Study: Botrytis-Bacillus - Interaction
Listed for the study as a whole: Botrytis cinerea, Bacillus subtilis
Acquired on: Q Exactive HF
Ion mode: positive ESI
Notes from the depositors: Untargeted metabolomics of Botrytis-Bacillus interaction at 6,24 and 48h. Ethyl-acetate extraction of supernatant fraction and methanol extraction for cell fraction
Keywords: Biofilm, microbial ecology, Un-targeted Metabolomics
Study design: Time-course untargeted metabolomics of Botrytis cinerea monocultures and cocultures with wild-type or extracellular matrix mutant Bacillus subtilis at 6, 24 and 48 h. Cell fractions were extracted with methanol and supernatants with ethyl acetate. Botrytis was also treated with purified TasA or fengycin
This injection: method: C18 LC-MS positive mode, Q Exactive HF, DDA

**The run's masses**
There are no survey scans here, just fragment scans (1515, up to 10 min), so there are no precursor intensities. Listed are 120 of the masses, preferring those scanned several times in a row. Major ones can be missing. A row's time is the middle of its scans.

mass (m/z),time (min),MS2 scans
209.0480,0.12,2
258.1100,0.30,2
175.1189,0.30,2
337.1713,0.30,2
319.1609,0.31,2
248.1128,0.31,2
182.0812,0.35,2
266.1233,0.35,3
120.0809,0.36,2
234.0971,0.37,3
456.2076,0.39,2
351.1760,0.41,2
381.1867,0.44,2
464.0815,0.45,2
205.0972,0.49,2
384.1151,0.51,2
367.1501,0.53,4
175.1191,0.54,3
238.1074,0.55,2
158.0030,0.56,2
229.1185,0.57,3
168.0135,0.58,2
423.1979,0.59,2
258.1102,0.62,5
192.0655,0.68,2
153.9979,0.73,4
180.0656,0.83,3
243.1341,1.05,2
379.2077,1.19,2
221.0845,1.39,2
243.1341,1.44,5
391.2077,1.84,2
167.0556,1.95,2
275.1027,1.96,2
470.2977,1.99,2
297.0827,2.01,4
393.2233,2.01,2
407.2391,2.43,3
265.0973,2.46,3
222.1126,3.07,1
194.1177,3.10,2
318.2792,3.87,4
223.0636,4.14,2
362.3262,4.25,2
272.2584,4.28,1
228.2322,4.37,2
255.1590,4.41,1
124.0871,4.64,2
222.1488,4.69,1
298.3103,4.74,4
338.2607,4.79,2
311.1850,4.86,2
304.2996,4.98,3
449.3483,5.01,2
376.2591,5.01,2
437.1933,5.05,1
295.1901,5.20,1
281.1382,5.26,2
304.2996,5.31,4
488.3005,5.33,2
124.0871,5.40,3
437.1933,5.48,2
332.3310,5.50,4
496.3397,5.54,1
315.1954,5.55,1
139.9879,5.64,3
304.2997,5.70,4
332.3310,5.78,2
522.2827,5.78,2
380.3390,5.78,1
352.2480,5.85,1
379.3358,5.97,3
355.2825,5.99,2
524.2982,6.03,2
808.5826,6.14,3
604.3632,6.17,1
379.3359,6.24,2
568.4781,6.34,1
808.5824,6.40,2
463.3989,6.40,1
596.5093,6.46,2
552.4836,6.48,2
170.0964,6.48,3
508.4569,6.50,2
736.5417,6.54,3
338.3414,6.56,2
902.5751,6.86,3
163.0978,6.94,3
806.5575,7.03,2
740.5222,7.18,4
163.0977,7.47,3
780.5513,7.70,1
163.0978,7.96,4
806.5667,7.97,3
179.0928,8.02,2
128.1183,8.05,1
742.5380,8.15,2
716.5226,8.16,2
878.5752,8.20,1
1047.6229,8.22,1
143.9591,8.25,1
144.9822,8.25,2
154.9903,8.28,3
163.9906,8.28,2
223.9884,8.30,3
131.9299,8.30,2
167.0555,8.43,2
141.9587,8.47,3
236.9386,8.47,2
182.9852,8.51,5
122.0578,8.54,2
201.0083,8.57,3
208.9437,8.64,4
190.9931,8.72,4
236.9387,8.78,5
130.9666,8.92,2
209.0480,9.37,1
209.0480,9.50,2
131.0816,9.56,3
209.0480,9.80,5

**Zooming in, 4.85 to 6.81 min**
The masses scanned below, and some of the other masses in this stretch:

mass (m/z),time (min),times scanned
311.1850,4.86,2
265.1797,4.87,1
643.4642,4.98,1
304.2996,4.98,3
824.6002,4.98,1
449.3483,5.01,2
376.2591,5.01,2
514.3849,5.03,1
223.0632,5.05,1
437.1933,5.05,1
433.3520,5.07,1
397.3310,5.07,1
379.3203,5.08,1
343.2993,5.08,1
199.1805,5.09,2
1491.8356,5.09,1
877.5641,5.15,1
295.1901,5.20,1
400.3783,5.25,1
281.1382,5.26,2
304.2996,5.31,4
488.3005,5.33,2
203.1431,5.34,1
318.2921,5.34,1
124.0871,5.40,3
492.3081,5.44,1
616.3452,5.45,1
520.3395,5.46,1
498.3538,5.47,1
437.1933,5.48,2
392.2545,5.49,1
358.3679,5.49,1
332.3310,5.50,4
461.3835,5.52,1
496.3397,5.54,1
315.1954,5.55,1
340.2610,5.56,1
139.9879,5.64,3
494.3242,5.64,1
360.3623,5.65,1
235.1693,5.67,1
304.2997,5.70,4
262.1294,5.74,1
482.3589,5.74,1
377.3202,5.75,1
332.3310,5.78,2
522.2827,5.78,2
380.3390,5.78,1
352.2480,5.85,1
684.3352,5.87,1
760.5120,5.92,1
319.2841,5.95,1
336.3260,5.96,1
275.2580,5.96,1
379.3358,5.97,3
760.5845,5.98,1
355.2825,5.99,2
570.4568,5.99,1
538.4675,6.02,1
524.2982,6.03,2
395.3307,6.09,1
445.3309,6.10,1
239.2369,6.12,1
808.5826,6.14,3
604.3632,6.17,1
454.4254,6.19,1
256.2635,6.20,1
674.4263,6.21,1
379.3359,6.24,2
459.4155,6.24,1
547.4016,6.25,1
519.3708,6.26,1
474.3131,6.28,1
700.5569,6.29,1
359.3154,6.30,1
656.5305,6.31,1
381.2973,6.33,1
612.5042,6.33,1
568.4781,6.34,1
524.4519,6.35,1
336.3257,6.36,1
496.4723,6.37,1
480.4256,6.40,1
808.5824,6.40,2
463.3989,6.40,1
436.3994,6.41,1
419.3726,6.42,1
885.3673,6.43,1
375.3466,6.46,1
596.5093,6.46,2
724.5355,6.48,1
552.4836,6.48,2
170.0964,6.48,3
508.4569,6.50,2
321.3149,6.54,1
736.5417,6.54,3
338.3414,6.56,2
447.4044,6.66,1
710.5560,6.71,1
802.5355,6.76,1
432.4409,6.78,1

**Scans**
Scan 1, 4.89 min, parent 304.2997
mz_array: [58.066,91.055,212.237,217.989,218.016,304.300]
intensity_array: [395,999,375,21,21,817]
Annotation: Benzododecinium, CCCCCCCCCCCC[N+](C)(C)Cc1ccccc1 or a close isomer (C21H38N, [M]+). Estimated probability 0.97. Likely class: Benzene and substituted derivatives.
Annotated peaks:
  58.066 C3H8N+
  91.055 C7H7+
  212.237 C14H30N+ (C7H8 lost)
  304.300 C21H38N+ (precursor)

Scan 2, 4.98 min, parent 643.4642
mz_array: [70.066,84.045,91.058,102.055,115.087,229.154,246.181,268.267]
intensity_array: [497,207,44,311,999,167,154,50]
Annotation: Fragments with one fitting formula: 115.087 C5H11N2O+, 102.055 C4H8NO2+, 84.045 C4H6NO+, 70.066 C4H8N+. Often a marker: 84.045 (glutamate or glutamine fragment), 70.066 (proline immonium); isomers are possible. No confident formula. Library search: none.

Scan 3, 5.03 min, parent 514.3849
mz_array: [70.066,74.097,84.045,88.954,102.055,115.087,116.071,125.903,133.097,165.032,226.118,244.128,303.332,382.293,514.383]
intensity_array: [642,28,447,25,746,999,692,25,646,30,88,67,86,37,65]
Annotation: C27H52N3O6+; most likely C27H51N3O6 as [M+H]+. No structure assigned. Estimated probability 0.99. Likely class: Carboxylic acids and derivatives.
Annotated peaks:
  70.066 C4H8N+
  84.045 C4H6NO+
  102.055 C4H8NO2+
  115.087 C5H11N2O+
  116.071 C5H10NO2+
  133.097 C5H13N2O2+
  226.118 C10H16N3O3+
  514.383 C27H52N3O6+ (precursor)
Chance of each structure for C27H51N3O6 [M+H]+:
  CCCCCCCCCCCCCCCCC(=O)NC(CCC(=O)O)C(=O)NC(CCCN)C(=O)O (in silico): 12%
  CCC(C)CCCCCCCCCCCCC(=O)NC(CCC(=O)O)C(=O)NC(CCCN)C(=O)O (in silico): 4%
  CC(C)CCCCCCCCCCCCCC(=O)NC(CCC(=O)O)C(=O)NC(CCCN)C(=O)O (in silico): 3%
  none of these: 81%

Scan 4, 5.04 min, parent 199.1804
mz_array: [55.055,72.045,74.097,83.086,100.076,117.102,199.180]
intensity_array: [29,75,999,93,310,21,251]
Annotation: C11H23N2O+; most likely C11H22N2O as [M+H]+. No structure assigned. Estimated probability 0.96. Likely class: Organic carbonic acids and derivatives.
Annotated peaks:
  72.045 C3H6NO+
  74.097 C4H12N+
  83.086 C6H11+
  100.076 C5H10NO+ (C6H13N lost)
  199.180 C11H23N2O+ (precursor)
Chance of each structure for C11H22N2O [M+H]+:
  3-cyclohexyl-1,1-diethylurea, CCN(CC)C(=O)NC1CCCCC1: 20%
  none of these: 80%

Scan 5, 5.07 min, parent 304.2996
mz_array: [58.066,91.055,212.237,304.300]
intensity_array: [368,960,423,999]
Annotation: Benzododecinium, CCCCCCCCCCCC[N+](C)(C)Cc1ccccc1 or a close isomer (C21H38N, [M]+). Estimated probability 0.97. Likely class: Benzene and substituted derivatives.
Annotated peaks:
  58.066 C3H8N+
  91.055 C7H7+
  212.237 C14H30N+ (C7H8 lost)
  304.300 C21H38N+ (precursor)

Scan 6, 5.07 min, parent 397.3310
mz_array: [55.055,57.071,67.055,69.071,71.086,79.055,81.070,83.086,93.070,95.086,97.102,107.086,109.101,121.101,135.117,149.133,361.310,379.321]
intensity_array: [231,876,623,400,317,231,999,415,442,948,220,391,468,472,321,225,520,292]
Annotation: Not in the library, but it fragments like FA 22:1 offset by +58.0055 = +C2H2O2. 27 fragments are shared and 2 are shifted. So [M+H]+ of C24H44O4. Treat the relationship as a lead only.
Annotated peaks:
  55.055 C4H7+
  57.071 C4H9+
  67.055 C5H7+
  69.071 C5H9+
  71.086 C5H11+
  79.055 C6H7+
  81.070 C6H9+
  83.086 C6H11+
  93.070 C7H9+
  95.086 C7H11+
  97.102 C7H13+
  107.086 C8H11+
  109.101 C8H13+
  121.101 C9H13+
  135.117 C10H15+
  149.133 C11H17+
  361.310 C24H41O2+ (2 H2O lost)
  379.321 C24H43O3+ (H2O lost)

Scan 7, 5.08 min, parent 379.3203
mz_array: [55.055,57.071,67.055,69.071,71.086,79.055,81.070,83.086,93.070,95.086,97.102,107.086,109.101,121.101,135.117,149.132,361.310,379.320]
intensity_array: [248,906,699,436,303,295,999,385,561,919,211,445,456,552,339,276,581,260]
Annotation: Appears at about the same time as scan 6, and the two masses fit one molecule, C24H44O4, as [M+H]+ there and [M+H-H2O]+ here. The ion is then C24H43O3+.
Annotated peaks:
  55.055 C4H7+
  57.071 C4H9+
  67.055 C5H7+
  69.071 C5H9+
  71.086 C5H11+
  79.055 C6H7+
  81.070 C6H9+
  83.086 C6H11+
  93.070 C7H9+
  95.086 C7H11+
  97.102 C7H13+
  107.086 C8H11+
  109.101 C8H13+
  121.101 C9H13+
  135.117 C10H15+
  149.132 C11H17+
  379.320 C24H43O3+ (precursor)

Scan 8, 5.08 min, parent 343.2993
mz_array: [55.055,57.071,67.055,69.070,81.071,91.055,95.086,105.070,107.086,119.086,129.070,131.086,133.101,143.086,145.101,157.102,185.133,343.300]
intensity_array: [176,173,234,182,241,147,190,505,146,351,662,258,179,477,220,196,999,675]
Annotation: Ion formula probably C24H39O+. Estimated probability 0.68.
Annotated peaks:
  55.055 C4H7+
  57.071 C4H9+
  67.055 C5H7+
  69.070 C5H9+
  81.071 C6H9+
  91.055 C7H7+
  95.086 C7H11+
  105.070 C8H9+
  107.086 C8H11+
  119.086 C9H11+
  129.070 C10H9+
  131.086 C10H11+
  133.101 C10H13+
  143.086 C11H11+
  145.101 C11H13+
  157.102 C12H13+
  185.133 C14H17+
  343.300 C24H39O+ (precursor)

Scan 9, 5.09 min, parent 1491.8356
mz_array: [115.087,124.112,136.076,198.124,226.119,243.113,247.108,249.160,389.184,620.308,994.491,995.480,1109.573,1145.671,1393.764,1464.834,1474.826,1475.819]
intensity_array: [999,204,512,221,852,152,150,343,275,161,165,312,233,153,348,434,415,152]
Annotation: C74H115N12O20+; most likely C74H114N12O20 as [M+H]+. No structure assigned. Estimated probability 0.92. Likely class: Peptidomimetics.
Annotated peaks:
  115.087 C5H11N2O+
  124.112 C8H14N+
  136.076 C8H10NO+
  198.124 C9H16N3O2+
  226.119 C10H16N3O3+
  243.113 C14H15N2O2+
  247.108 C13H15N2O3+
  249.160 C14H21N2O2+
  1475.819 C74H113N11O20+•
Chance of each structure for C74H114N12O20 [M+H]+:
  Plipastatin B 1, CCCCCCCCCCCCCC(O)CC(=O)NC(CCC(=O)O)C(=O)NC(CCCN)C(=O)NC1Cc2ccc(cc2)OC(=O)C(C(C)CC)NC(=O)C(Cc2ccc(O)cc2)NC(=O)C(CCC(N)=O)NC(=O)C2CCCN2C(=O)C(C(C)C)NC(=O)C(CCC(=O)O)NC(=O)C(C(C)O)NC1=O: 46%
  SNA-60-367-8, CCCCCCCCCCCCCCC(O)CC(=O)NC(CCC(=O)O)C(=O)NC(CCCN)C(=O)NC1Cc2ccc(cc2)OC(=O)C(C(C)C)NC(=O)C(Cc2ccc(O)cc2)NC(=O)C(CCC(N)=O)NC(=O)C2CCCN2C(=O)C(C(C)C)NC(=O)C(CCC(=O)O)NC(=O)C(C(C)O)NC1=O: 15%
  none of these: 39%

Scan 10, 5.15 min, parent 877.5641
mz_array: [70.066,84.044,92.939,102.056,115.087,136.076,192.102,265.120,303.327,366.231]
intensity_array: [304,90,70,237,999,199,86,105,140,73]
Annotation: Fragments with one fitting formula: 136.076 C8H10NO+, 115.087 C5H11N2O+, 102.056 C4H8NO2+, 84.044 C4H6NO+, 70.066 C4H8N+. Often a marker: 136.076 (tyrosine immonium), 70.066 (proline immonium); isomers are possible. No confident formula. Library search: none.

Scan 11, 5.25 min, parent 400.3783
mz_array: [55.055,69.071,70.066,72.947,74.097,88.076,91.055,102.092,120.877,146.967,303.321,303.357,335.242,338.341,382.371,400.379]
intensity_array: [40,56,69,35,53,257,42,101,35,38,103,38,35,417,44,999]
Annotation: C24H50NO3+; most likely C24H49NO3 as [M+H]+. No structure assigned. Estimated probability 0.70. Likely class: Organonitrogen compounds.
Annotated peaks:
  55.055 C4H7+
  69.071 C5H9+
  70.066 C4H8N+
  74.097 C4H12N+
  88.076 C4H10NO+
  91.055 C7H7+
  102.092 C5H12NO+
  400.379 C24H50NO3+ (precursor)
Chance of each structure:
  CCCCCCCCC=CCCCCCCCCN(CCO)CCOCCO as [M+H]+: 34%
  tris(2-hydroxyethyl)-[(Z)-octadec-9-enyl]azanium, CCCCCCCCC=CCCCCCCCC[N+](CCO)(CCO)CCO as [M]+: 4%
  none of these: 62%

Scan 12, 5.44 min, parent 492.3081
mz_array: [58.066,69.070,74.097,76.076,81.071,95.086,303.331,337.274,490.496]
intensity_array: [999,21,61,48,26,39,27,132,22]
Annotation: C24H47NO7P+; most likely C24H46NO7P as [M+H]+. No structure assigned. Estimated probability 0.94. Likely class: Glycerophospholipids.
Annotated peaks:
  58.066 C3H8N+
  74.097 C4H12N+
  76.076 C3H10NO+
  337.274 C21H37O3+
Chance of each structure for C24H46NO7P [M+H]+:
  CCCCCC=CCC=CCCCCCCCC(=O)OCC(O)COP(=O)(O)OCCNC (in silico): 16%
  CCCCCC=CCC=CCCCCCCCC(=O)OC(CO)COP(=O)(O)OCCNC (in silico): 6%
  none of these: 78%

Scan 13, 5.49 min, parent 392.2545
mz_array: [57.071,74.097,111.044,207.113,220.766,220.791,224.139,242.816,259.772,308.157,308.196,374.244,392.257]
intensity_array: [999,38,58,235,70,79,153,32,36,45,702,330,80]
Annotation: Ion formula probably C21H34N3O4+. Estimated probability 0.75.
Annotated peaks:
  57.071 C4H9+
  111.044 C6H7O2+
  207.113 C11H15N2O2+
  224.139 C11H18N3O2+
  308.196 C16H26N3O3+ (C5H8O lost)
  374.244 C21H32N3O3+ (H2O lost)
  392.257 C21H34N3O4+ (precursor)

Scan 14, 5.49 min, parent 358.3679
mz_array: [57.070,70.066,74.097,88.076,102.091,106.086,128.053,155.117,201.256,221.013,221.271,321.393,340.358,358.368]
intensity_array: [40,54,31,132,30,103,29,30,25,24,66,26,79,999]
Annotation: Ion formula C22H48NO2+; adduct and structure open. Estimated probability 1.00.
Annotated peaks:
  57.070 C4H9+
  70.066 C4H8N+
  74.097 C4H12N+
  88.076 C4H10NO+
  102.091 C5H12NO+
  106.086 C4H12NO2+
  340.358 C22H46NO+ (H2O lost)
  358.368 C22H48NO2+ (precursor)
Chance of each structure for C22H47NO2 [M+H]+:
  Stearyldiethanolamine, CCCCCCCCCCCCCCCCCCN(CCO)CCO: 18%
  none of these: 82%

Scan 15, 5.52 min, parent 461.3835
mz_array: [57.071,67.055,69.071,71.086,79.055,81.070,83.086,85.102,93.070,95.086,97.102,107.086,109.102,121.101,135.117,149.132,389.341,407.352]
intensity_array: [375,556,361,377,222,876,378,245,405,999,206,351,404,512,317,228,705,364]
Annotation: C26H53O6+; most likely C26H52O6 as [M+H]+. No structure assigned. Estimated probability 0.95.
Annotated peaks:
  57.071 C4H9+
  67.055 C5H7+
  69.071 C5H9+
  71.086 C5H11+
  79.055 C6H7+
  81.070 C6H9+
  83.086 C6H11+
  85.102 C6H13+
  93.070 C7H9+
  95.086 C7H11+
  97.102 C7H13+
  107.086 C8H11+
  109.102 C8H13+
  121.101 C9H13+
  135.117 C10H15+
  149.132 C11H17+
  389.341 C26H45O2+
  407.352 C26H47O3+ (3 H2O lost)
Chance of each structure for C26H52O6 [M+H]+:
  CCCCCCCCCC(O)C(O)CCC(O)C(O)CCCCCCCCCCC(=O)O (in silico): 9%
  2,16,17,21-tetrahydroxyhexacosanoic acid, CCCCCC(O)CCCC(O)C(O)CCCCCCCCCCCCCC(O)C(=O)O: 5%
  none of these: 86%

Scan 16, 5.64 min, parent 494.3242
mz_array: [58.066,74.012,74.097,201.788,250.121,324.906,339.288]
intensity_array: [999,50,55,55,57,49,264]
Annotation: C24H49NO7P+; most likely C24H48NO7P as [M+H]+. No structure assigned. Estimated probability 0.90. Likely class: Glycerophospholipids. A better scan would help confirm this.
Annotated peaks:
  58.066 C3H8N+
  74.097 C4H12N+
  250.121 C10H21NO4P+
Chance of each structure for C24H48NO7P [M+H]+:
  CCCCCCCCC=CCCCCCCCC(=O)OCC(O)COP(=O)(O)OCCNC (in silico): 14%
  CCCCCCCCC=CCCCCCCCC(=O)OC(CO)COP(=O)(O)OCCNC (in silico): 6%
  none of these: 80%

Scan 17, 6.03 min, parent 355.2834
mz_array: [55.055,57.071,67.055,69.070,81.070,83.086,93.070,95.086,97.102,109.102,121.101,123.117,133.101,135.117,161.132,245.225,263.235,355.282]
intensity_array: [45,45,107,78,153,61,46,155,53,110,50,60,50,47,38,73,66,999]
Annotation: Tentative: MG 18:2 (C21H38O4, [M+H]+). (monoacylglycerol).
Annotated peaks:
  81.070 C6H9+
  83.086 C6H11+
  93.070 C7H9+
  95.086 C7H11+
  97.102 C7H13+
  109.102 C8H13+
  121.101 C9H13+
  123.117 C9H15+
  133.101 C10H13+
  135.117 C10H15+
  161.132 C12H17+
  355.282 C21H39O4+ (precursor)

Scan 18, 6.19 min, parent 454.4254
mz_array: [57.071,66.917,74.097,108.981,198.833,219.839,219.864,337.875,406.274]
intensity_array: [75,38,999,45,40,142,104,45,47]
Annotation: Ion formula probably C28H56NO3+. Estimated probability 0.87.
Annotated peaks:
  57.071 C4H9+
  74.097 C4H12N+

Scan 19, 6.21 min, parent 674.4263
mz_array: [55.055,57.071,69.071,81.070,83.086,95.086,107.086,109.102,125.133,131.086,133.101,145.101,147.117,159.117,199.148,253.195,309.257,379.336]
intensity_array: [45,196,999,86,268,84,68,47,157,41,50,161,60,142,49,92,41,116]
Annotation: Ranked ion formulas (unconfirmed): C38H60NO9+ 0.78. The first would be C38H59NO9 as [M+H]+. Under C38H60NO9+: peaks explained: 379.336 C28H43+, 309.257 C23H33+, 253.195 C19H25+, 199.148 C15H19+, 159.117 C12H15+, 147.117 C11H15+, 145.101 C11H13+, 133.101 C10H13+, 131.086 C10H11+, 125.133 C9H17+, 109.102 C8H13+, 107.086 C8H11+, 95.086 C7H11+, 83.086 C6H11+, 81.070 C6H9+, 69.071 C5H9+, 57.071 C4H9+, 55.055 C4H7+. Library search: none.

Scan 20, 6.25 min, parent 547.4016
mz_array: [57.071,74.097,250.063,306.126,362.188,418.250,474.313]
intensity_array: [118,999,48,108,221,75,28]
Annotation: Fragments with one fitting formula: 74.097 C4H12N+, 57.071 C4H9+. No confident formula. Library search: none.

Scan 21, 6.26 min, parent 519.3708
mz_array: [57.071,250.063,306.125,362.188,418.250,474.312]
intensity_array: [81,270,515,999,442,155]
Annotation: Fragments with one fitting formula: 57.071 C4H9+. Ranked ion formulas (unconfirmed): C30H52N2O3P+ 0.11. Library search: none.

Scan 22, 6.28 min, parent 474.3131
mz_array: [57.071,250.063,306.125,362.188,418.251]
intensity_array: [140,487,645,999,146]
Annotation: Ion formula probably C28H45NO3P+. Estimated probability 0.72. Likely class: Benzene and substituted derivatives.
Annotated peaks:
  57.071 C4H9+
  250.063 C12H13NO3P+
  306.125 C16H21NO3P+
  362.188 C20H29NO3P+
  418.251 C24H37NO3P+ (C4H8 lost)
Chance of each structure for C28H44NO3P [M+H]+:
  CC(C)(C)c1ccc(OP(N)(=O)Oc2ccc(C(C)(C)C)cc2C(C)(C)C)c(C(C)(C)C)c1 (in silico): 18%
  none of these: 82%

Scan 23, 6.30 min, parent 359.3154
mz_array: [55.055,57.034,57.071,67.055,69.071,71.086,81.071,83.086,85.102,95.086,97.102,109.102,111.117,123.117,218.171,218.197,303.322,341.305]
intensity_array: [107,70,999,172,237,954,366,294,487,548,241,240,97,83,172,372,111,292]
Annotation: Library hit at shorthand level: MG 18:0 | C21H42O4 | [M+H]+. The spectrum gives chain length, not branching or attachment site. Belongs to monoacylglycerol.
Annotated peaks:
  55.055 C4H7+
  57.034 C3H5O+
  57.071 C4H9+
  67.055 C5H7+
  69.071 C5H9+
  71.086 C5H11+
  81.071 C6H9+
  83.086 C6H11+
  85.102 C6H13+
  95.086 C7H11+
  97.102 C7H13+
  109.102 C8H13+
  111.117 C8H15+
  123.117 C9H15+
  341.305 C21H41O3+ (H2O lost)

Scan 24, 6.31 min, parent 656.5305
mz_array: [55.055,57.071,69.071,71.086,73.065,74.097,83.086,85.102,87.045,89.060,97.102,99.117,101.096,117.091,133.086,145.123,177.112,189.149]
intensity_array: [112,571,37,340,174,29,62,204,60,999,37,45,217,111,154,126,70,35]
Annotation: Likely CCCCCCCCCCCCCCCCOCCOCCOCCOCCOCCOCCOCCOCCOCCO or a close isomer (C34H70O10, [M+NH4]+). Estimated probability 0.70. Likely class: Organooxygen compounds.
Annotated peaks:
  55.055 C4H7+
  57.071 C4H9+
  71.086 C5H11+
  73.065 C4H9O+
  83.086 C6H11+
  85.102 C6H13+
  87.045 C4H7O2+
  99.117 C7H15+
  101.096 C6H13O+
  117.091 C6H13O2+
  145.123 C8H17O2+

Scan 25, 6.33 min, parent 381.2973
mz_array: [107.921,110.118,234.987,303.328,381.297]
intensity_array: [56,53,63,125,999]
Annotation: Comes out with scan 23, and together they fit one molecule, C21H42O4, as [M+H]+ there and [M+Na]+ here. So this ion is probably C21H42NaO4+.

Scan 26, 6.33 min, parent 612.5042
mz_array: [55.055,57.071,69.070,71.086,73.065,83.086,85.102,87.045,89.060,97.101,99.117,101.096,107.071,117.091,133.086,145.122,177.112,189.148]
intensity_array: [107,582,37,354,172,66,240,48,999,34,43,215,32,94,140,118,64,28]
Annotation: [M+NH4]+ of C32H66O9; a weak lead is CCCCCCCCCCCCOCCOCCOCCOCCOCCOCCOCCOCCOCCCC or something close to it. Estimated probability 0.66. Likely class: Organooxygen compounds.
Annotated peaks:
  55.055 C4H7+
  57.071 C4H9+
  71.086 C5H11+
  73.065 C4H9O+
  83.086 C6H11+
  85.102 C6H13+
  87.045 C4H7O2+
  99.117 C7H15+
  101.096 C6H13O+
  117.091 C6H13O2+
  145.122 C8H17O2+

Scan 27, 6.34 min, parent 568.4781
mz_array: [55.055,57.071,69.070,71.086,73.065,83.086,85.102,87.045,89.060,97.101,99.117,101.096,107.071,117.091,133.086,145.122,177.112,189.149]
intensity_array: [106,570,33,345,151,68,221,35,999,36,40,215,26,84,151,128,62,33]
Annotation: [M+NH4]+ of C30H62O8; a weak lead is CCCCCCCCCCCCOCCOCCOCCOCCOCCOCCOCCOCCCC or something close to it. Estimated probability 0.61. Likely class: Organooxygen compounds.
Annotated peaks:
  55.055 C4H7+
  57.071 C4H9+
  71.086 C5H11+
  73.065 C4H9O+
  83.086 C6H11+
  85.102 C6H13+
  101.096 C6H13O+
  117.091 C6H13O2+
  145.122 C8H17O2+

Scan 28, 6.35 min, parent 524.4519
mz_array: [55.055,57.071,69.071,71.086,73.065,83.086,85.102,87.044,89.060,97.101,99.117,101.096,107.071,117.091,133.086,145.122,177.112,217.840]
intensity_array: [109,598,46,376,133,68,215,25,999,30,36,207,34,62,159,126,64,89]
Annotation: [M+NH4]+ of C28H58O7; a weak lead is CCCCCCCCCCCCCCCCOCCOCCOCCOCCOCCOCCO or something close to it. Estimated probability 0.65. Likely class: Organooxygen compounds.
Annotated peaks:
  55.055 C4H7+
  57.071 C4H9+
  69.071 C5H9+
  71.086 C5H11+
  73.065 C4H9O+
  83.086 C6H11+
  85.102 C6H13+
  101.096 C6H13O+
  117.091 C6H13O2+
  145.122 C8H17O2+

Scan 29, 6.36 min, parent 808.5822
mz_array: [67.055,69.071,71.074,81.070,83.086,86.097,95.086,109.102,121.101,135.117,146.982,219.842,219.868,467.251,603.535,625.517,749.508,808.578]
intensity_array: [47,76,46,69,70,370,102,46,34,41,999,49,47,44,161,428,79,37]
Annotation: Ion formula probably C44H84NNaO8P+. Estimated probability 0.77. Likely class: Glycerophospholipids.
Annotated peaks:
  67.055 C5H7+
  69.071 C5H9+
  81.070 C6H9+
  83.086 C6H11+
  86.097 C5H12N+
  95.086 C7H11+
  109.102 C8H13+
  135.117 C10H15+
  146.982 C2H5NaO4P+
  808.578 C44H84NNaO8P+ (precursor)

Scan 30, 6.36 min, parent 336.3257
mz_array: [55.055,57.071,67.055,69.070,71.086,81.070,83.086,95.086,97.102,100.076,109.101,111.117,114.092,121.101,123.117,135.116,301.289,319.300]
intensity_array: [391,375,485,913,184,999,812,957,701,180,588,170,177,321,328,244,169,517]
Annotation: A weak lead: FA 22:2 amide, C22H41NO, [M+H]+. Estimated probability 0.61.
Annotated peaks:
  55.055 C4H7+
  57.071 C4H9+
  67.055 C5H7+
  69.070 C5H9+
  71.086 C5H11+
  81.070 C6H9+
  83.086 C6H11+
  95.086 C7H11+
  97.102 C7H13+
  100.076 C5H10NO+
  109.101 C8H13+
  111.117 C8H15+
  114.092 C6H12NO+
  121.101 C9H13+
  123.117 C9H15+
  135.116 C10H15+
  301.289 C22H37+ (H2O + NH3 lost)
  319.300 C22H39O+ (NH3 lost)

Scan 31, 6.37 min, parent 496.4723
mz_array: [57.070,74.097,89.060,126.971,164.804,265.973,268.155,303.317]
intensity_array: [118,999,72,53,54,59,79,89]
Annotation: Ion formula probably C31H62NO3+. Estimated probability 0.67.
Annotated peaks:
  57.070 C4H9+
  74.097 C4H12N+

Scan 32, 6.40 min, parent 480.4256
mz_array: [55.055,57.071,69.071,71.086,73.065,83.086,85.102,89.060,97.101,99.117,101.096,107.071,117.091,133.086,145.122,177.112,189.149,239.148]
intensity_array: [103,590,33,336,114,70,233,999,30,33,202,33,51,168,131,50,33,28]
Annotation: [M+NH4]+ of C26H54O6; a weak lead is CCCCCCCCCCCCOCCOCCOCCOCCOCCOCCCC or something close to it. Estimated probability 0.69. Likely class: Organooxygen compounds.
Annotated peaks:
  55.055 C4H7+
  57.071 C4H9+
  71.086 C5H11+
  73.065 C4H9O+
  83.086 C6H11+
  85.102 C6H13+
  101.096 C6H13O+
  117.091 C6H13O2+
  145.122 C8H17O2+

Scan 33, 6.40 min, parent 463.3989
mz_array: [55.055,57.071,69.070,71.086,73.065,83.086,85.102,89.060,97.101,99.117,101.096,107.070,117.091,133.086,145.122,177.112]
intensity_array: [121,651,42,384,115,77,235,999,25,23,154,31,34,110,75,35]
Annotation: Comes out with scan 32, and the two masses fit one molecule, C26H54O6, as [M+NH4]+ there and [M+H]+ here. [M+H]+ of C26H54O6; a weak lead is CCCCCCCCCCCCOCCOCCOCCOCCOCCOCCCC or something close to it. Estimated probability 0.56. Likely class: Organooxygen compounds.
Annotated peaks:
  55.055 C4H7+
  57.071 C4H9+
  69.070 C5H9+
  71.086 C5H11+
  73.065 C4H9O+
  83.086 C6H11+
  85.102 C6H13+
  101.096 C6H13O+
  145.122 C8H17O2+

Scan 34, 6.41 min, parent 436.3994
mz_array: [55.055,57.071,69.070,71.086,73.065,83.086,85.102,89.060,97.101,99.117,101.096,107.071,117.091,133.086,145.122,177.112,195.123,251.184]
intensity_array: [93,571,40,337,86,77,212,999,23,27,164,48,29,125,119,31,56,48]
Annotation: [M+NH4]+ of C24H50O5; a weak lead is 1-[2-[2-[2-(2-butoxyethoxy)ethoxy]ethoxy]ethoxy]dodecane, CCCCCCCCCCCCOCCOCCOCCOCCOCCCC or something close to it. Estimated probability 0.66. Likely class: Organooxygen compounds.
Annotated peaks:
  55.055 C4H7+
  57.071 C4H9+
  71.086 C5H11+
  73.065 C4H9O+
  83.086 C6H11+
  85.102 C6H13+
  101.096 C6H13O+
  107.071 C4H11O3+
  145.122 C8H17O2+
  195.123 C8H19O5+

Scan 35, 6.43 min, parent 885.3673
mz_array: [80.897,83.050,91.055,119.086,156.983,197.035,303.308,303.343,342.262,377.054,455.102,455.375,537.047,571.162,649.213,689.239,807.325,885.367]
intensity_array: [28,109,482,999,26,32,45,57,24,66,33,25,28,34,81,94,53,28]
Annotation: Fragments with one fitting formula: 119.086 C9H11+, 91.055 C7H7+, 83.050 C5H7O+. Often a marker: 91.055 (benzyl or tropylium); isomers are possible. No confident formula. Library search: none.

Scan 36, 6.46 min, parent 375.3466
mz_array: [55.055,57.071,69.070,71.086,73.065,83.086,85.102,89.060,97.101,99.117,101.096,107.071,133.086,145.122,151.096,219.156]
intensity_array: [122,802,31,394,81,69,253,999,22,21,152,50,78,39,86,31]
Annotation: [M+H]+ of C22H46O4; a weak lead is 1-[2-[2-(2-butoxyethoxy)ethoxy]ethoxy]dodecane, CCCCCCCCCCCCOCCOCCOCCOCCCC or something close to it. Estimated probability 0.63. Likely class: Organooxygen compounds.
Annotated peaks:
  55.055 C4H7+
  57.071 C4H9+
  71.086 C5H11+
  73.065 C4H9O+
  83.086 C6H11+
  85.102 C6H13+
  101.096 C6H13O+
  107.071 C4H11O3+
  151.096 C6H15O4+

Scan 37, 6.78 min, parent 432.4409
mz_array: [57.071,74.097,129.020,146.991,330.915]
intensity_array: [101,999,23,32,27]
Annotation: Fragments with one fitting formula: 74.097 C4H12N+, 57.071 C4H9+. No confident formula. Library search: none.

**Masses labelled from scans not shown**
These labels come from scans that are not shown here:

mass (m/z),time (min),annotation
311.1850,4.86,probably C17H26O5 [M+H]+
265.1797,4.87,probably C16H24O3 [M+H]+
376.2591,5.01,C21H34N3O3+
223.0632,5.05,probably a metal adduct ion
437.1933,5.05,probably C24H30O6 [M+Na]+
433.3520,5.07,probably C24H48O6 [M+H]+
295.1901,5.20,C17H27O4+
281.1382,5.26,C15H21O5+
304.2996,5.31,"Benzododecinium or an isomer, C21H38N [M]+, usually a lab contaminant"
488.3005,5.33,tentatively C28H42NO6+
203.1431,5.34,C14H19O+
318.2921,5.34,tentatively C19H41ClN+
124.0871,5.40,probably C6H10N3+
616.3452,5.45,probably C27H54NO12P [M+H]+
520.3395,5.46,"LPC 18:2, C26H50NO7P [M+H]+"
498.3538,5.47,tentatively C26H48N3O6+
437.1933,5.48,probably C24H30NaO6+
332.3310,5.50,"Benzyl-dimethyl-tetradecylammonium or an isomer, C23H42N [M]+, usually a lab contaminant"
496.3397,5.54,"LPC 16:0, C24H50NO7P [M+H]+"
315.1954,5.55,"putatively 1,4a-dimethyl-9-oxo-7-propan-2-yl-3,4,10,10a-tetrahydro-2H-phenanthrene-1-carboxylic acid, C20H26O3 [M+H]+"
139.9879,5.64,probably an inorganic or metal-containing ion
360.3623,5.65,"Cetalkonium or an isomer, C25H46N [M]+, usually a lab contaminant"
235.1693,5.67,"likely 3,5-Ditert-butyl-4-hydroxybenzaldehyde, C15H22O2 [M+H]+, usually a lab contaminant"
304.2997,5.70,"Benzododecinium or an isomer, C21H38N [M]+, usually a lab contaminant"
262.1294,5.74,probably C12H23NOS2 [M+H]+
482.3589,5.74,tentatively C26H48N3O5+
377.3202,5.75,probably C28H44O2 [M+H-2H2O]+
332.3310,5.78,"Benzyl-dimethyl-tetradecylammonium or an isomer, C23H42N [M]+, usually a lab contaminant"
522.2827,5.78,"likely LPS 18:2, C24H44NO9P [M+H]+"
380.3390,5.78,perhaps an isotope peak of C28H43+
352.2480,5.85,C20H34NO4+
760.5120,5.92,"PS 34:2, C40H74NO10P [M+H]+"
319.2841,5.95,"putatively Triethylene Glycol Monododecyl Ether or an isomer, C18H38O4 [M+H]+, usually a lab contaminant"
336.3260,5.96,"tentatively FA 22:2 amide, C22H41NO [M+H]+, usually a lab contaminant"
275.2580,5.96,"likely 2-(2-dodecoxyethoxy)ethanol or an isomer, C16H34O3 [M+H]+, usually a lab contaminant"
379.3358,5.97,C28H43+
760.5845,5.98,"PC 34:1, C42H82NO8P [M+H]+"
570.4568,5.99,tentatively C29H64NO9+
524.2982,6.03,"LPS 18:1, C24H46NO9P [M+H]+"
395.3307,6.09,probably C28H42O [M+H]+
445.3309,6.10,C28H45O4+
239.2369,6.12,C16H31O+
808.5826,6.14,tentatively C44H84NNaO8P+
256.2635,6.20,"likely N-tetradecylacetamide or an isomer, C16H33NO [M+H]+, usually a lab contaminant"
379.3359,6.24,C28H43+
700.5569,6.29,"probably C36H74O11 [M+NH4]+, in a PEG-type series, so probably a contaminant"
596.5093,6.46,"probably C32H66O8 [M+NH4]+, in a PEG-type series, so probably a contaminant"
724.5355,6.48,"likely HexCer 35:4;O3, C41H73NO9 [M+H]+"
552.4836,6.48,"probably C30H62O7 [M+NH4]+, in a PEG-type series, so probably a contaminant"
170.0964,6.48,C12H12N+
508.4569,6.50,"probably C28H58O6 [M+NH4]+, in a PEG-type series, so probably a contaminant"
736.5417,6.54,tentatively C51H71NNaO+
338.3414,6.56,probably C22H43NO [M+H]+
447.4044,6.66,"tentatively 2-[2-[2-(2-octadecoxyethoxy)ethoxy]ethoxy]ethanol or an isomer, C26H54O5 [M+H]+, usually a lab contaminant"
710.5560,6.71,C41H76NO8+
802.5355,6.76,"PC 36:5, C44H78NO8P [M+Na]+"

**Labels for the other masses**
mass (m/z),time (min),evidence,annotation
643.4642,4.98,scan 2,unknown
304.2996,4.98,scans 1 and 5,"Benzododecinium or an isomer, C21H38N [M]+, usually a lab contaminant"
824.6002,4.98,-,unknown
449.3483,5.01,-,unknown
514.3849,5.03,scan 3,probably C27H51N3O6 [M+H]+
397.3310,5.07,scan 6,probably C24H44O4 [M+H]+
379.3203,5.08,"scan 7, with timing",probably [M+H-H2O]+ of the molecule that gives 397.3310 (C24H44O4)
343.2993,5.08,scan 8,tentatively C24H39O+
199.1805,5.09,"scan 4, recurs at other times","probably C11H22N2O [M+H]+ (perhaps background, or a peak's tail)"
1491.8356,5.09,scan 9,probably C74H114N12O20 [M+H]+
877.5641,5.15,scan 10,unknown
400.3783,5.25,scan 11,probably C24H49NO3 [M+H]+
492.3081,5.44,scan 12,probably C24H46NO7P [M+H]+
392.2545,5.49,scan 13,tentatively C21H34N3O4+
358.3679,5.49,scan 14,C22H48NO2+
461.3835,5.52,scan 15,probably C26H52O6 [M+H]+
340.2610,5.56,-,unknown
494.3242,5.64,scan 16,probably C24H48NO7P [M+H]+
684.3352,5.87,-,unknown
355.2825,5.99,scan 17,"tentatively MG 18:2 or an isomer, C21H38O4 [M+H]+"
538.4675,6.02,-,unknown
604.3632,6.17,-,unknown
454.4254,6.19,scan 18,tentatively C28H56NO3+
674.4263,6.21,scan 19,unknown
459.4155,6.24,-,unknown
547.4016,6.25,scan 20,unknown
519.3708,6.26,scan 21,unknown
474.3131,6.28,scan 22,tentatively C28H45NO3P+
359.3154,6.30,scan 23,"putatively MG 18:0, C21H42O4 [M+H]+"
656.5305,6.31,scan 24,"likely CCCCCCCCCCCCCCCCOCCOCCOCCOCCOCCOCCOCCOCCOCCO or an isomer, C34H70O10 [M+NH4]+, usually a lab contaminant"
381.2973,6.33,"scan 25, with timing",probably [M+Na]+ of the molecule that gives 359.3154 (putatively MG 18:0)
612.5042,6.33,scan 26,"tentatively CCCCCCCCCCCCOCCOCCOCCOCCOCCOCCOCCOCCOCCCC or an isomer, C32H66O9 [M+NH4]+, usually a lab contaminant"
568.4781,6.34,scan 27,"tentatively CCCCCCCCCCCCOCCOCCOCCOCCOCCOCCOCCOCCCC or an isomer, C30H62O8 [M+NH4]+, usually a lab contaminant"
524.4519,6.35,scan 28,"tentatively CCCCCCCCCCCCCCCCOCCOCCOCCOCCOCCOCCO or an isomer, C28H58O7 [M+NH4]+, usually a lab contaminant"
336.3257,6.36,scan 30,"tentatively FA 22:2 amide, C22H41NO [M+H]+, usually a lab contaminant"
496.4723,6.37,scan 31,tentatively C31H62NO3+
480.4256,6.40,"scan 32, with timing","probably [M+NH4]+ of the molecule that gives 463.3989 (tentatively CCCCCCCCCCCCOCCOCCOCCOCCOCCOCCCC or an isomer), usually a lab contaminant"
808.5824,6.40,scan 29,tentatively C44H84NNaO8P+
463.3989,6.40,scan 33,"tentatively CCCCCCCCCCCCOCCOCCOCCOCCOCCOCCCC or an isomer, C26H54O6 [M+H]+, usually a lab contaminant"
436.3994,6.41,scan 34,"tentatively 1-[2-[2-[2-(2-butoxyethoxy)ethoxy]ethoxy]ethoxy]dodecane or an isomer, C24H50O5 [M+NH4]+, usually a lab contaminant"
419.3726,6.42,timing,"probably [M+H]+ of the molecule that gives 436.3994 (C24H50O5), usually a lab contaminant"
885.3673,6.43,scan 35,unknown
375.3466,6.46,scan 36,"tentatively 1-[2-[2-(2-butoxyethoxy)ethoxy]ethoxy]dodecane or an isomer, C22H46O4 [M+H]+, usually a lab contaminant"
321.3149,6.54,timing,probably [M+H-NH3]+ of the molecule that gives 338.3414 (C22H43NO)
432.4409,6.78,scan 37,unknown

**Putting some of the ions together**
- At 5.07 min, 2 masses probably come from one molecule, C24H44O4: 397.3310 [M+H]+ and 379.3203 [M+H-H2O]+.
- At 6.30 min, 2 masses probably come from one molecule, putatively MG 18:0 (C21H42O4): 359.3154 [M+H]+ and 381.2973 [M+Na]+.
- At 6.40 min, 2 masses probably come from one molecule, tentatively CCCCCCCCCCCCOCCOCCOCCOCCOCCOCCCC or an isomer (C26H54O6), usually a lab contaminant: 463.3989 [M+H]+ and 480.4256 [M+NH4]+.
- At 6.41 min, 2 masses probably come from one molecule, tentatively 1-[2-[2-[2-(2-butoxyethoxy)ethoxy]ethoxy]ethoxy]dodecane or an isomer (C24H50O5), usually a lab contaminant: 436.3994 [M+NH4]+ and 419.3726 [M+H]+.
- At 6.56 min, 2 masses probably come from one molecule, C22H43NO: 338.3414 [M+H]+ and 321.3149 [M+H-NH3]+.